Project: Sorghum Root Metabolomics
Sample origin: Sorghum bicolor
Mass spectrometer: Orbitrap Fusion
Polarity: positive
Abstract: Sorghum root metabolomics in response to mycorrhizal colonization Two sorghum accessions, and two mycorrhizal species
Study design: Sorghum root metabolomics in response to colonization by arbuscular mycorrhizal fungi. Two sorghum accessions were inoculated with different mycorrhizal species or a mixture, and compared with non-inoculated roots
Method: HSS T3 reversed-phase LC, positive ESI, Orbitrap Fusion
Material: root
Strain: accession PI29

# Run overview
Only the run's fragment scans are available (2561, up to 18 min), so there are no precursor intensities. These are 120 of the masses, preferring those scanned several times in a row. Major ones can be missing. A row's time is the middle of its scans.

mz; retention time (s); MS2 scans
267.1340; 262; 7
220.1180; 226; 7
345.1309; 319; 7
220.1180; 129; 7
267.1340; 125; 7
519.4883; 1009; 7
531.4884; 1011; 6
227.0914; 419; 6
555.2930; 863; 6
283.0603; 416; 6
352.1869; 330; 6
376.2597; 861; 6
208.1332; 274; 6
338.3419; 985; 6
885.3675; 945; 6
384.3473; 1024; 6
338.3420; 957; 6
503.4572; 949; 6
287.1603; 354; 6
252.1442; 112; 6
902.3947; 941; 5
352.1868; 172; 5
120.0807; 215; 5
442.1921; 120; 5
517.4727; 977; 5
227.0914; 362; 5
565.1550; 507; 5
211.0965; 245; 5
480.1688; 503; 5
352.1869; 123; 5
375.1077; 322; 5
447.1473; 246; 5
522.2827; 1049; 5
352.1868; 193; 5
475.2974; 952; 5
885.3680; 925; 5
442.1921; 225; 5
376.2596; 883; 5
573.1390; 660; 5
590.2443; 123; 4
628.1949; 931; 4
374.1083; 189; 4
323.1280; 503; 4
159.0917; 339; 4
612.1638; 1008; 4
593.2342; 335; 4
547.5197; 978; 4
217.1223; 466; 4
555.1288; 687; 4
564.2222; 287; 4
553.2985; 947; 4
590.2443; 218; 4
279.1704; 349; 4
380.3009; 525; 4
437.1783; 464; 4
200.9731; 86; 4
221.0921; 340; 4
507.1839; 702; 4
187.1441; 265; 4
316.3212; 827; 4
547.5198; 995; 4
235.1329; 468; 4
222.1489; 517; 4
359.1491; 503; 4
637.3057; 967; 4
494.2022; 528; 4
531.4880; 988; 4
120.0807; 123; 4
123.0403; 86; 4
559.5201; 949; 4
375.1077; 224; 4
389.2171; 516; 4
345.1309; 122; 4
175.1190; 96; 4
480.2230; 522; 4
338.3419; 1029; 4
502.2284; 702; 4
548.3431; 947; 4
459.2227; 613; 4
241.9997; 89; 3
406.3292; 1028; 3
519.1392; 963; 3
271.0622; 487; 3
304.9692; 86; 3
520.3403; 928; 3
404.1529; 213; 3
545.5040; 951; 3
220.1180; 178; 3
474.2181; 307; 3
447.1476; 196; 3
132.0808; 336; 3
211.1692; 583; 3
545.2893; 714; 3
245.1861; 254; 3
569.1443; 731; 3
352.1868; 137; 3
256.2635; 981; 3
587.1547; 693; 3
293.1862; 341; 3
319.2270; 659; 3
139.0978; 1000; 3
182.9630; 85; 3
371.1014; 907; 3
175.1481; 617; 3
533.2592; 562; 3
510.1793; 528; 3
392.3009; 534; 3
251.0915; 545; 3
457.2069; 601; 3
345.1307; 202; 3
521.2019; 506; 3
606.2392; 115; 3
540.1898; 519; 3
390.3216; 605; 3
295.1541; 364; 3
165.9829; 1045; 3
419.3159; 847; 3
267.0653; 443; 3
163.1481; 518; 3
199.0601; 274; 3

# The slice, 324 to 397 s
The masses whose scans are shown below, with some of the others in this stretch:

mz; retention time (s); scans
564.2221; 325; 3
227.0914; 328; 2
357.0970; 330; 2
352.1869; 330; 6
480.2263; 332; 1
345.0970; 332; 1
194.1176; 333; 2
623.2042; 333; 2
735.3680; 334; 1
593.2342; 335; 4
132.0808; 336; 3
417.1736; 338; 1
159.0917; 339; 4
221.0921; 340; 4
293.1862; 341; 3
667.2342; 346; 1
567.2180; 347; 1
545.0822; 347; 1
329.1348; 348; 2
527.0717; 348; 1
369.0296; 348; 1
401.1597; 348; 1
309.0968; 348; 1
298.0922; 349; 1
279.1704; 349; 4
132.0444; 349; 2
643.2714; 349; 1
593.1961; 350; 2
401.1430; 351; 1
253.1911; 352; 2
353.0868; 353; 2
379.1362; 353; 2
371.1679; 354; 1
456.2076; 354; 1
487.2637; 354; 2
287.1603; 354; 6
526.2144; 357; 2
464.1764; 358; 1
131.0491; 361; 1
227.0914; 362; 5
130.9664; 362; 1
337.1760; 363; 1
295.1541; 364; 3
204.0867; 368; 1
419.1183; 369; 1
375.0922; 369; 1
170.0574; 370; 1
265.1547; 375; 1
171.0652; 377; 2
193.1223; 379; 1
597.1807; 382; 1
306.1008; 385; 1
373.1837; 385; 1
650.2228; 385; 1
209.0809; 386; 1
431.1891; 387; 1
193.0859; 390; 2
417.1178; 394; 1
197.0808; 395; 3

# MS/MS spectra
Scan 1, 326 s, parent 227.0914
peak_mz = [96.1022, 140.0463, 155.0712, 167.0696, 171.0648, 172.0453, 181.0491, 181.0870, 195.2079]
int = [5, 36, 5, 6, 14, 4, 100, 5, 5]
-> [M+H]+ of C11H14O5; a weak lead is COc1cc(C(=O)CCO)cc(OC)c1O or something close to it. (p = 0.52). Class: Organooxygen compounds.
Chance of each structure for C11H14O5 [M+H]+: COc1cc(C(=O)CCO)cc(OC)c1O: 0.30; 3-hydroxy-1-(3-hydroxy-4,5-dimethoxyphenyl)propan-1-one, COc1cc(C(=O)CCO)cc(O)c1OC: 0.04; something else: 0.66
Annotated peaks: 140.0463: C7H8O3+•; 167.0696: C9H11O3+ loss of C2H4O2; 171.0648: C8H11O4+ loss of C3H4O; 181.0491: C9H9O4+ loss of C2H6O

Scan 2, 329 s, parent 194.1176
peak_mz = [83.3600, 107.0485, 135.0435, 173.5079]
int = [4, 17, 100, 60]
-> Composition C11H16NO2+; not identified further. (p = 0.99).
Annotated peaks: 107.0485: C7H7O+ loss of C4H9NO; 135.0435: C8H7O2+ loss of C3H9N

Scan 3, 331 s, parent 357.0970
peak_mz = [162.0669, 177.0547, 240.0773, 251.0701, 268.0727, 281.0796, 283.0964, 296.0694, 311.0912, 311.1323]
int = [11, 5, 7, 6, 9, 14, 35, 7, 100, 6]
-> Composition C19H17O7+; not identified further. (p = 1.00).
Annotated peaks: 162.0669: C10H10O2+•; 177.0547: C10H9O3+; 251.0701: C16H11O3+; 281.0796: C17H13O4+ loss of C2H4O3; 283.0964: C17H15O4+ loss of C2H2O3; 311.0912: C18H15O5+ loss of CH2O2

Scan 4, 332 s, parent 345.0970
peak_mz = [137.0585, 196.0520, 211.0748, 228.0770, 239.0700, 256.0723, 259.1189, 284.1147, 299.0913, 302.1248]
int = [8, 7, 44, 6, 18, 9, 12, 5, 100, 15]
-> Likely formula C18H16O7 ([M+H]+, ion C18H17O7+). (p = 1.00). Class: 2-arylbenzofuran flavonoids.
Chance of each structure for C18H16O7 [M+H]+: COc1cc(-c2oc3cc(OC)c(O)cc3c2CC(=O)O)ccc1O (in silico): 0.16; COc1cc(C=O)cc(-c2cc(C=CC(=O)O)cc(OC)c2O)c1O: 0.07; something else: 0.77
Annotated peaks: 137.0585: C8H9O2+; 211.0748: C14H11O2+; 239.0700: C15H11O3+; 299.0913: C17H15O5+ loss of CH2O2

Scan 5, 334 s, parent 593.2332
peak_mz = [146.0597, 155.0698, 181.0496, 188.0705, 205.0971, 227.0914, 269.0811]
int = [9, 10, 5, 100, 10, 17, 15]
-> Fragments with one fitting formula: 155.0698 C8H11O3+. Formula: undetermined. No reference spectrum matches.

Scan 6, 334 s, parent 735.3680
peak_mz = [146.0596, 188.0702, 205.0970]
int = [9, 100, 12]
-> Candidate ion formulas, none certain: C35H56N2NaO13+, score 0.21. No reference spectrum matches.

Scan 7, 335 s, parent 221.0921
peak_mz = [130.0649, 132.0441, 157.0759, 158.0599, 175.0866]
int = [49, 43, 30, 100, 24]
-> [M+H]+ of C11H12N2O3; best candidate, uncertain: Oxindolylalanine, NC(CC1C(=O)Nc2ccccc21)C(=O)O. (p = 0.57).
Chance of each structure for C11H12N2O3 [M+H]+: Oxindolylalanine, NC(CC1C(=O)Nc2ccccc21)C(=O)O: 0.57; O=C(O)C1CC2c3ccccc3NOC2N1: 0.06; O=C(O)C1CC2(O)c3ccccc3NC2N1: 0.05; something else: 0.32
Annotated peaks: 130.0649: C9H8N+ loss of C2H5NO3; 132.0441: C8H6NO+ loss of C3H7NO2; 157.0759: C10H9N2+ loss of CH2O2 + H2O; 158.0599: C10H8NO+ loss of CH5NO2; 175.0866: C10H11N2O+ loss of CH2O2

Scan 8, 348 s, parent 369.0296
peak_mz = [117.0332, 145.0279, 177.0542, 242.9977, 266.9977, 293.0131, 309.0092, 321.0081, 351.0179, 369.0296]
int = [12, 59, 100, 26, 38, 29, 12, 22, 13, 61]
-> Losses from the precursor: H2O to 351.0179. Formula: undetermined. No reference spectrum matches.

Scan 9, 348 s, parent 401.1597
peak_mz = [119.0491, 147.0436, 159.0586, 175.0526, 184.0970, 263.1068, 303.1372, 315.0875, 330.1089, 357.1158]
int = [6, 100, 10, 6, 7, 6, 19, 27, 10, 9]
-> Tentative composition C22H25O7+. (p = 0.81).
Chance of each structure for C22H24O7 [M+H]+: COC(C1CC=CC(=O)O1)C1CC1C(=O)C(C)OC(=O)C=Cc1ccc(O)cc1: 0.12; something else: 0.88
Annotated peaks: 119.0491: C8H7O+; 147.0436: C9H7O2+; 303.1372: C21H19O2+

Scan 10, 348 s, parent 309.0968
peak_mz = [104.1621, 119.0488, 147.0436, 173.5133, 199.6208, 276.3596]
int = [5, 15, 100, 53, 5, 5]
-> [M+H-H2O]+ of C15H18O8; a weak lead is O=C(C=Cc1ccc(O)cc1)OC1C(O)OC(CO)C(O)C1O or something close to it. (p = 0.51). Class: Cinnamic acids and derivatives.
Annotated peaks: 119.0488: C8H7O+; 147.0436: C9H7O2+

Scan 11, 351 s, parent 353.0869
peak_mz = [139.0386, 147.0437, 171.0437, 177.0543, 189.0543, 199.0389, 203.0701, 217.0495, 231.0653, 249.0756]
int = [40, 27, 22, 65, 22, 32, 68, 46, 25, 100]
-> Likely formula C16H16O9 ([M+H]+, ion C16H17O9+). (p = 0.87).
Annotated peaks: 139.0386: C7H7O3+; 147.0437: C9H7O2+; 171.0437: C11H7O2+; 177.0543: C10H9O3+; 189.0543: C11H9O3+; 199.0389: C12H7O3+; 203.0701: C12H11O3+; 217.0495: C12H9O4+; 231.0653: C13H11O4+; 249.0756: C13H13O5+

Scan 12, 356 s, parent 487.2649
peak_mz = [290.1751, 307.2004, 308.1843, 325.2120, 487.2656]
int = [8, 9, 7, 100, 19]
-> Tentative composition C23H39N2O9+. (p = 0.65).
Annotated peaks: 307.2004: C17H27N2O3+; 308.1843: C17H26NO4+; 325.2120: C17H29N2O4+; 487.2656: precursor

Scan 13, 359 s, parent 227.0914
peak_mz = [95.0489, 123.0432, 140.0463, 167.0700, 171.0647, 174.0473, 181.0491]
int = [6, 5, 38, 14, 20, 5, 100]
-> [M+H]+ of C11H14O5; a weak lead is COc1cc(C(=O)CCO)cc(OC)c1O or something close to it. (p = 0.52). Class: Organooxygen compounds.
Chance of each structure for C11H14O5 [M+H]+: COc1cc(C(=O)CCO)cc(OC)c1O: 0.30; 3-hydroxy-1-(3-hydroxy-4,5-dimethoxyphenyl)propan-1-one, COc1cc(C(=O)CCO)cc(O)c1OC: 0.04; something else: 0.66
Annotated peaks: 95.0489: C6H7O+; 123.0432: C7H7O2+; 140.0463: C7H8O3+•; 167.0700: C9H11O3+ loss of C2H4O2; 171.0647: C8H11O4+ loss of C3H4O; 181.0491: C9H9O4+ loss of C2H6O

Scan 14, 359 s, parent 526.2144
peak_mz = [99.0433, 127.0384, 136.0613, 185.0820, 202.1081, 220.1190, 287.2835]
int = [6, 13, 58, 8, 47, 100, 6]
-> Likely formula C22H31N5O10 ([M+H]+, ion C22H32N5O10+). (p = 0.76).
Annotated peaks: 99.0433: C5H7O2+; 127.0384: C6H7O3+; 136.0613: C5H6N5+; 185.0820: C10H9N4+; 202.1081: C10H12N5+; 220.1190: C10H14N5O+

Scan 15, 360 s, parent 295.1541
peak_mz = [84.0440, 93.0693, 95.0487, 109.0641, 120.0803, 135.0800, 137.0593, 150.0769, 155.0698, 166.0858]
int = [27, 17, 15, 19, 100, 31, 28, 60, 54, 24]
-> Fragments with one fitting formula: 155.0698 C8H11O3+, 137.0593 C8H9O2+, 135.0800 C9H11O+, 120.0803 C8H10N+, 109.0641 C7H9O+, 95.0487 C6H7O+, 93.0693 C7H9+, 84.0440 C4H6NO+. Formula: undetermined. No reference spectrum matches.

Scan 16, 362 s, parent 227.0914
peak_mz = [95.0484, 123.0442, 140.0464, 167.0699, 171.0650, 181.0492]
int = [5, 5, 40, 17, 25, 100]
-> [M+H]+ of C11H14O5; a weak lead is COc1cc(C(=O)CCO)cc(OC)c1O or something close to it. (p = 0.52). Class: Organooxygen compounds.
Chance of each structure for C11H14O5 [M+H]+: COc1cc(C(=O)CCO)cc(OC)c1O: 0.30; 3-hydroxy-1-(3-hydroxy-4,5-dimethoxyphenyl)propan-1-one, COc1cc(C(=O)CCO)cc(O)c1OC: 0.04; something else: 0.66
Annotated peaks: 95.0484: C6H7O+; 123.0442: C7H7O2+; 140.0464: C7H8O3+•; 167.0699: C9H11O3+ loss of C2H4O2; 171.0650: C8H11O4+ loss of C3H4O; 181.0492: C9H9O4+ loss of C2H6O

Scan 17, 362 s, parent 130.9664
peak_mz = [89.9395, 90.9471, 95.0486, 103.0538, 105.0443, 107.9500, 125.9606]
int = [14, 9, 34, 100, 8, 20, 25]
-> Likely iron adduct ion: FeC2H5NO2+. This scan alone may not settle the call. (p = 0.95)

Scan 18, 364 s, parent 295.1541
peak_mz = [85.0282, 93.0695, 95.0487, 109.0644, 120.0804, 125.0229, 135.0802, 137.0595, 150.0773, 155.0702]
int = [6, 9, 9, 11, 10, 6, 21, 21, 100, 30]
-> Fragments with one fitting formula: 155.0702 C8H11O3+, 137.0595 C8H9O2+, 135.0802 C9H11O+, 125.0229 C6H5O3+, 120.0804 C8H10N+, 109.0644 C7H9O+, 95.0487 C6H7O+, 93.0695 C7H9+, 85.0282 C4H5O2+. Formula: undetermined. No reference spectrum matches.

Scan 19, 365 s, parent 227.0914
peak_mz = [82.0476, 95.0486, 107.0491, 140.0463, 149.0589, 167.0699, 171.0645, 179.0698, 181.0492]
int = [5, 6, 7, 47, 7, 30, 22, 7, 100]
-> [M+H]+ of C11H14O5; a weak lead is COc1cc(C(=O)CCO)cc(OC)c1O or something close to it. (p = 0.52). Class: Organooxygen compounds.
Chance of each structure for C11H14O5 [M+H]+: COc1cc(C(=O)CCO)cc(OC)c1O: 0.30; 3-hydroxy-1-(3-hydroxy-4,5-dimethoxyphenyl)propan-1-one, COc1cc(C(=O)CCO)cc(O)c1OC: 0.04; something else: 0.66
Annotated peaks: 95.0486: C6H7O+; 107.0491: C7H7O+; 140.0463: C7H8O3+•; 149.0589: C9H9O2+ loss of C2H6O3; 167.0699: C9H11O3+ loss of C2H4O2; 171.0645: C8H11O4+ loss of C3H4O; 179.0698: C10H11O3+ loss of CH4O2; 181.0492: C9H9O4+ loss of C2H6O

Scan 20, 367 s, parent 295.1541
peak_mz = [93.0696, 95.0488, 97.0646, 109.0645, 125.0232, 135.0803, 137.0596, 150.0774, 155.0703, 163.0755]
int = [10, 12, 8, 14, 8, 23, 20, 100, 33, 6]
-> Likely formula C16H22O5 ([M+H]+, ion C16H23O5+). (p = 0.71).
Annotated peaks: 93.0696: C7H9+; 95.0488: C6H7O+; 97.0646: C6H9O+; 109.0645: C7H9O+; 125.0232: C6H5O3+; 135.0803: C9H11O+; 137.0596: C8H9O2+; 155.0703: C8H11O3+; 163.0755: C10H11O2+

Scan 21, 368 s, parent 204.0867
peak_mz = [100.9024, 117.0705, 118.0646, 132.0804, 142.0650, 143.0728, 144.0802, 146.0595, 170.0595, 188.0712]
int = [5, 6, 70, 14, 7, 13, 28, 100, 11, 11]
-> Tentative composition C8H14NO5+. The call may need more than this one scan. Much of the strong signal is not assigned to this ion.

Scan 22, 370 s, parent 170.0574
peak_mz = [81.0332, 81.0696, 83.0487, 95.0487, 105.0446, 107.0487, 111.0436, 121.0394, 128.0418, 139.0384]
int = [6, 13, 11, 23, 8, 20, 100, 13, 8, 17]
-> Fragments with one fitting formula: 139.0384 C7H7O3+, 111.0436 C6H7O2+, 107.0487 C7H7O+, 105.0446 C6H5N2+, 95.0487 C6H7O+, 81.0332 C5H5O+. Formula: undetermined. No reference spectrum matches.

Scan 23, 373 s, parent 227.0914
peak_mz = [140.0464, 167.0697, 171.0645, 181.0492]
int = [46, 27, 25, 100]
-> Likely formula C11H14O5 ([M+H]+, ion C11H15O5+). (p = 0.89).
Annotated peaks: 140.0464: C7H8O3+•; 167.0697: C9H11O3+ loss of C2H4O2; 171.0645: C8H11O4+ loss of C3H4O; 181.0492: C9H9O4+ loss of C2H6O

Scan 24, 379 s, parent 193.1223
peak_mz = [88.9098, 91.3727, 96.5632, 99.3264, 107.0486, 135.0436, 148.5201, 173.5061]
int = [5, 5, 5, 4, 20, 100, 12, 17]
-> Likely formula C12H16O2 ([M+H]+, ion C12H17O2+). (p = 0.86).
Chance of each structure for C12H16O2 [M+H]+: Benzyl isovalerate, CC(C)CC(=O)OCc1ccccc1: 0.35; something else: 0.65
Annotated peaks: 107.0486: C7H7O+ loss of C5H10O; 135.0436: C8H7O2+ loss of C4H10

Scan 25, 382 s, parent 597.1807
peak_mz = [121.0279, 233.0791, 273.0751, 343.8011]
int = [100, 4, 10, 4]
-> Tentative composition C27H33O15+. (p = 0.85).
Annotated peaks: 121.0279: C7H5O2+; 233.0791: C13H13O4+; 273.0751: C15H13O5+

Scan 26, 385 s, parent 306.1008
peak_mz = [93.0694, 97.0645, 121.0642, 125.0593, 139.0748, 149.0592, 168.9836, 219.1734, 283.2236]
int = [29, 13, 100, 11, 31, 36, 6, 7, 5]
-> Tentative composition C12H20NO6S+. (p = 0.84).
Annotated peaks: 93.0694: C7H9+; 97.0645: C6H9O+; 121.0642: C8H9O+; 125.0593: C7H9O2+; 139.0748: C8H11O2+; 149.0592: C9H9O2+

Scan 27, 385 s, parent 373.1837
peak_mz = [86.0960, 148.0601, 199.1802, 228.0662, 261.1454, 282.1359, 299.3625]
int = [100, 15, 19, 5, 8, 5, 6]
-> Fragments with one fitting formula: 148.0601 C5H10NO4+, 86.0960 C5H12N+. Formula: undetermined. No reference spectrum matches.

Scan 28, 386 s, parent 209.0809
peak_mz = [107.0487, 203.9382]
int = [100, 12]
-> Likely formula C11H12O4 ([M+H]+, ion C11H13O4+). (p = 0.88).
Annotated peaks: 107.0487: C7H7O+

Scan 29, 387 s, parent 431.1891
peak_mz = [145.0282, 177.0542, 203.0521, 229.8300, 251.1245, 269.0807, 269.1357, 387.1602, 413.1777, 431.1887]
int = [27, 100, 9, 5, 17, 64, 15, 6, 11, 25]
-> Likely formula C18H32O10 ([M+Na]+, ion C18H32NaO10+). (p = 0.76).
Annotated peaks: 145.0282: C9H5O2+; 177.0542: C10H9O3+; 203.0521: C6H12NaO6+; 251.1245: C12H20NaO4+; 269.1357: C12H22NaO5+; 387.1602: C16H28NaO9+ loss of C2H4O; 413.1777: C18H30NaO9+ loss of H2O; 431.1887: precursor

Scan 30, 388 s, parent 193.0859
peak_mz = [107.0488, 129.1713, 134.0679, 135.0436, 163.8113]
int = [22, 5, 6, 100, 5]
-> Likely formula C11H12O3 ([M+H]+, ion C11H13O3+). (p = 0.89).
Chance of each structure for C11H12O3 [M+H]+: Helional, CC(C=O)Cc1ccc2c(c1)OCO2: 0.28; Piperonyl acetone, CC(=O)CCc1ccc2c(c1)OCO2: 0.06; something else: 0.66
Annotated peaks: 107.0488: C7H7O+ loss of C4H6O2; 135.0436: C8H7O2+ loss of C3H6O

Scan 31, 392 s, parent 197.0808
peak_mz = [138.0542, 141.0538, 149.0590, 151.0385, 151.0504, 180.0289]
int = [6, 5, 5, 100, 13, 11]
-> [M+H]+ of C10H12O4; best candidate, uncertain: beta-Hydroxypropiovanillone, COc1cc(C(=O)CCO)ccc1O. (p = 0.66). Class: Organooxygen compounds.
Chance of each structure for C10H12O4 [M+H]+: beta-Hydroxypropiovanillone, COc1cc(C(=O)CCO)ccc1O: 0.66; Ethyl vanillate, CCOC(=O)c1ccc(O)c(OC)c1: 0.04; something else: 0.30
Annotated peaks: 141.0538: C7H9O3+ loss of C3H4O; 149.0590: C9H9O2+ loss of CH4O2; 151.0385: C8H7O3+ loss of C2H6O

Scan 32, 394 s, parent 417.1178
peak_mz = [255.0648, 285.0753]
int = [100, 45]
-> [M+H]+ of C21H20O9; probably Daidzin, O=c1c(-c2ccc(O)cc2)coc2cc(OC3OC(CO)C(O)C(O)C3O)ccc12 or a near isomer. (p = 0.70).
Chance of each structure for C21H20O9 [M+H]+: Daidzin, O=c1c(-c2ccc(O)cc2)coc2cc(OC3OC(CO)C(O)C(O)C3O)ccc12: 0.23; O=c1cc(-c2ccccc2)oc2cc(OC3OC(CO)C(O)C(O)C3O)cc(O)c12: 0.05; something else: 0.72
Annotated peaks: 255.0648: C15H11O4+; 285.0753: C16H13O5+

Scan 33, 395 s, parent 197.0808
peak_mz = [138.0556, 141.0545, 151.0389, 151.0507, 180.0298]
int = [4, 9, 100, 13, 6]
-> [M+H]+ of C10H12O4; best candidate, uncertain: beta-Hydroxypropiovanillone, COc1cc(C(=O)CCO)ccc1O. (p = 0.67). Class: Organooxygen compounds.
Chance of each structure for C10H12O4 [M+H]+: beta-Hydroxypropiovanillone, COc1cc(C(=O)CCO)ccc1O: 0.67; Ethyl vanillate, CCOC(=O)c1ccc(O)c(OC)c1: 0.04; something else: 0.29
Annotated peaks: 141.0545: C7H9O3+ loss of C3H4O; 151.0389: C8H7O3+ loss of C2H6O

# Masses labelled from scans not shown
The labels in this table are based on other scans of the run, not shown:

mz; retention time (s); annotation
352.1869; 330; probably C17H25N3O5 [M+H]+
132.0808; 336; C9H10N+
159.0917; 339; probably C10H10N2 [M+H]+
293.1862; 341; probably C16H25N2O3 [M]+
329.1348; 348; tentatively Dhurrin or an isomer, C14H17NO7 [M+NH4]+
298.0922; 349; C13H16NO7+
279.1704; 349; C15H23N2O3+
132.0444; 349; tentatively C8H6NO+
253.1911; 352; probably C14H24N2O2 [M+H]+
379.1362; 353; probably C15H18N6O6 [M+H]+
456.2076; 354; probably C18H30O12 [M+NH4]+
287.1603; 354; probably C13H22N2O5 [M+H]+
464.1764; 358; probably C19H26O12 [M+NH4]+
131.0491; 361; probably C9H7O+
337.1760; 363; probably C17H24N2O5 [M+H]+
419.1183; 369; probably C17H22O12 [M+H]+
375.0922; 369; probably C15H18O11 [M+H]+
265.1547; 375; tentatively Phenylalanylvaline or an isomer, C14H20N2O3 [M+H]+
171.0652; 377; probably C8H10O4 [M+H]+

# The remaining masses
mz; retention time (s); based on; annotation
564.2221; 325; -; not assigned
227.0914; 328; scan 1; tentatively COc1cc(C(=O)CCO)cc(OC)c1O or an isomer, C11H14O5 [M+H]+
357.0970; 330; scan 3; C19H17O7+
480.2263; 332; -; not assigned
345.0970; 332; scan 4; probably C18H16O7 [M+H]+
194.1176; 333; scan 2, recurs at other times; C11H16NO2+ (perhaps background, or a peak's tail)
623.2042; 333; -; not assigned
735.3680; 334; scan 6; not assigned
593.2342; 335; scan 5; not assigned
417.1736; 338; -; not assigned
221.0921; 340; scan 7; tentatively Oxindolylalanine, C11H12N2O3 [M+H]+
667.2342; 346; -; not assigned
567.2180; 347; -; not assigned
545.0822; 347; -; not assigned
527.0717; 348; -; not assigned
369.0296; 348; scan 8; not assigned
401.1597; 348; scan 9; tentatively C22H25O7+
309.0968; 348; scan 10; tentatively O=C(C=Cc1ccc(O)cc1)OC1C(O)OC(CO)C(O)C1O or an isomer, C15H18O8 [M+H-H2O]+
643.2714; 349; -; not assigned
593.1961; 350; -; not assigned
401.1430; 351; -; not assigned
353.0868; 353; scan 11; probably C16H16O9 [M+H]+
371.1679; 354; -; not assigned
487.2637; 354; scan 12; tentatively C23H39N2O9+
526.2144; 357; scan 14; probably C22H31N5O10 [M+H]+
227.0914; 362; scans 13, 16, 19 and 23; tentatively COc1cc(C(=O)CCO)cc(OC)c1O or an isomer, C11H14O5 [M+H]+
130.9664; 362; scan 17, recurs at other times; probably an iron adduct ion (perhaps background, or a peak's tail)
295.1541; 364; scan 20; probably C16H22O5 [M+H]+
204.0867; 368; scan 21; tentatively C8H14NO5+ (the spectrum may be mixed)
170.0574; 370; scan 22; not assigned
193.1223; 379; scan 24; probably C12H16O2 [M+H]+
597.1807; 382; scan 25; tentatively C27H33O15+
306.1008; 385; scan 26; tentatively C12H20NO6S+
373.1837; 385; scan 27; not assigned
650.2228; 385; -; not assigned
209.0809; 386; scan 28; probably C11H12O4 [M+H]+
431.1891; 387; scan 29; probably C18H32O10 [M+Na]+
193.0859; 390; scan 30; probably C11H12O3 [M+H]+
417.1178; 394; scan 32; likely Daidzin or an isomer, C21H20O9 [M+H]+
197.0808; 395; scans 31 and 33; tentatively beta-Hydroxypropiovanillone, C10H12O4 [M+H]+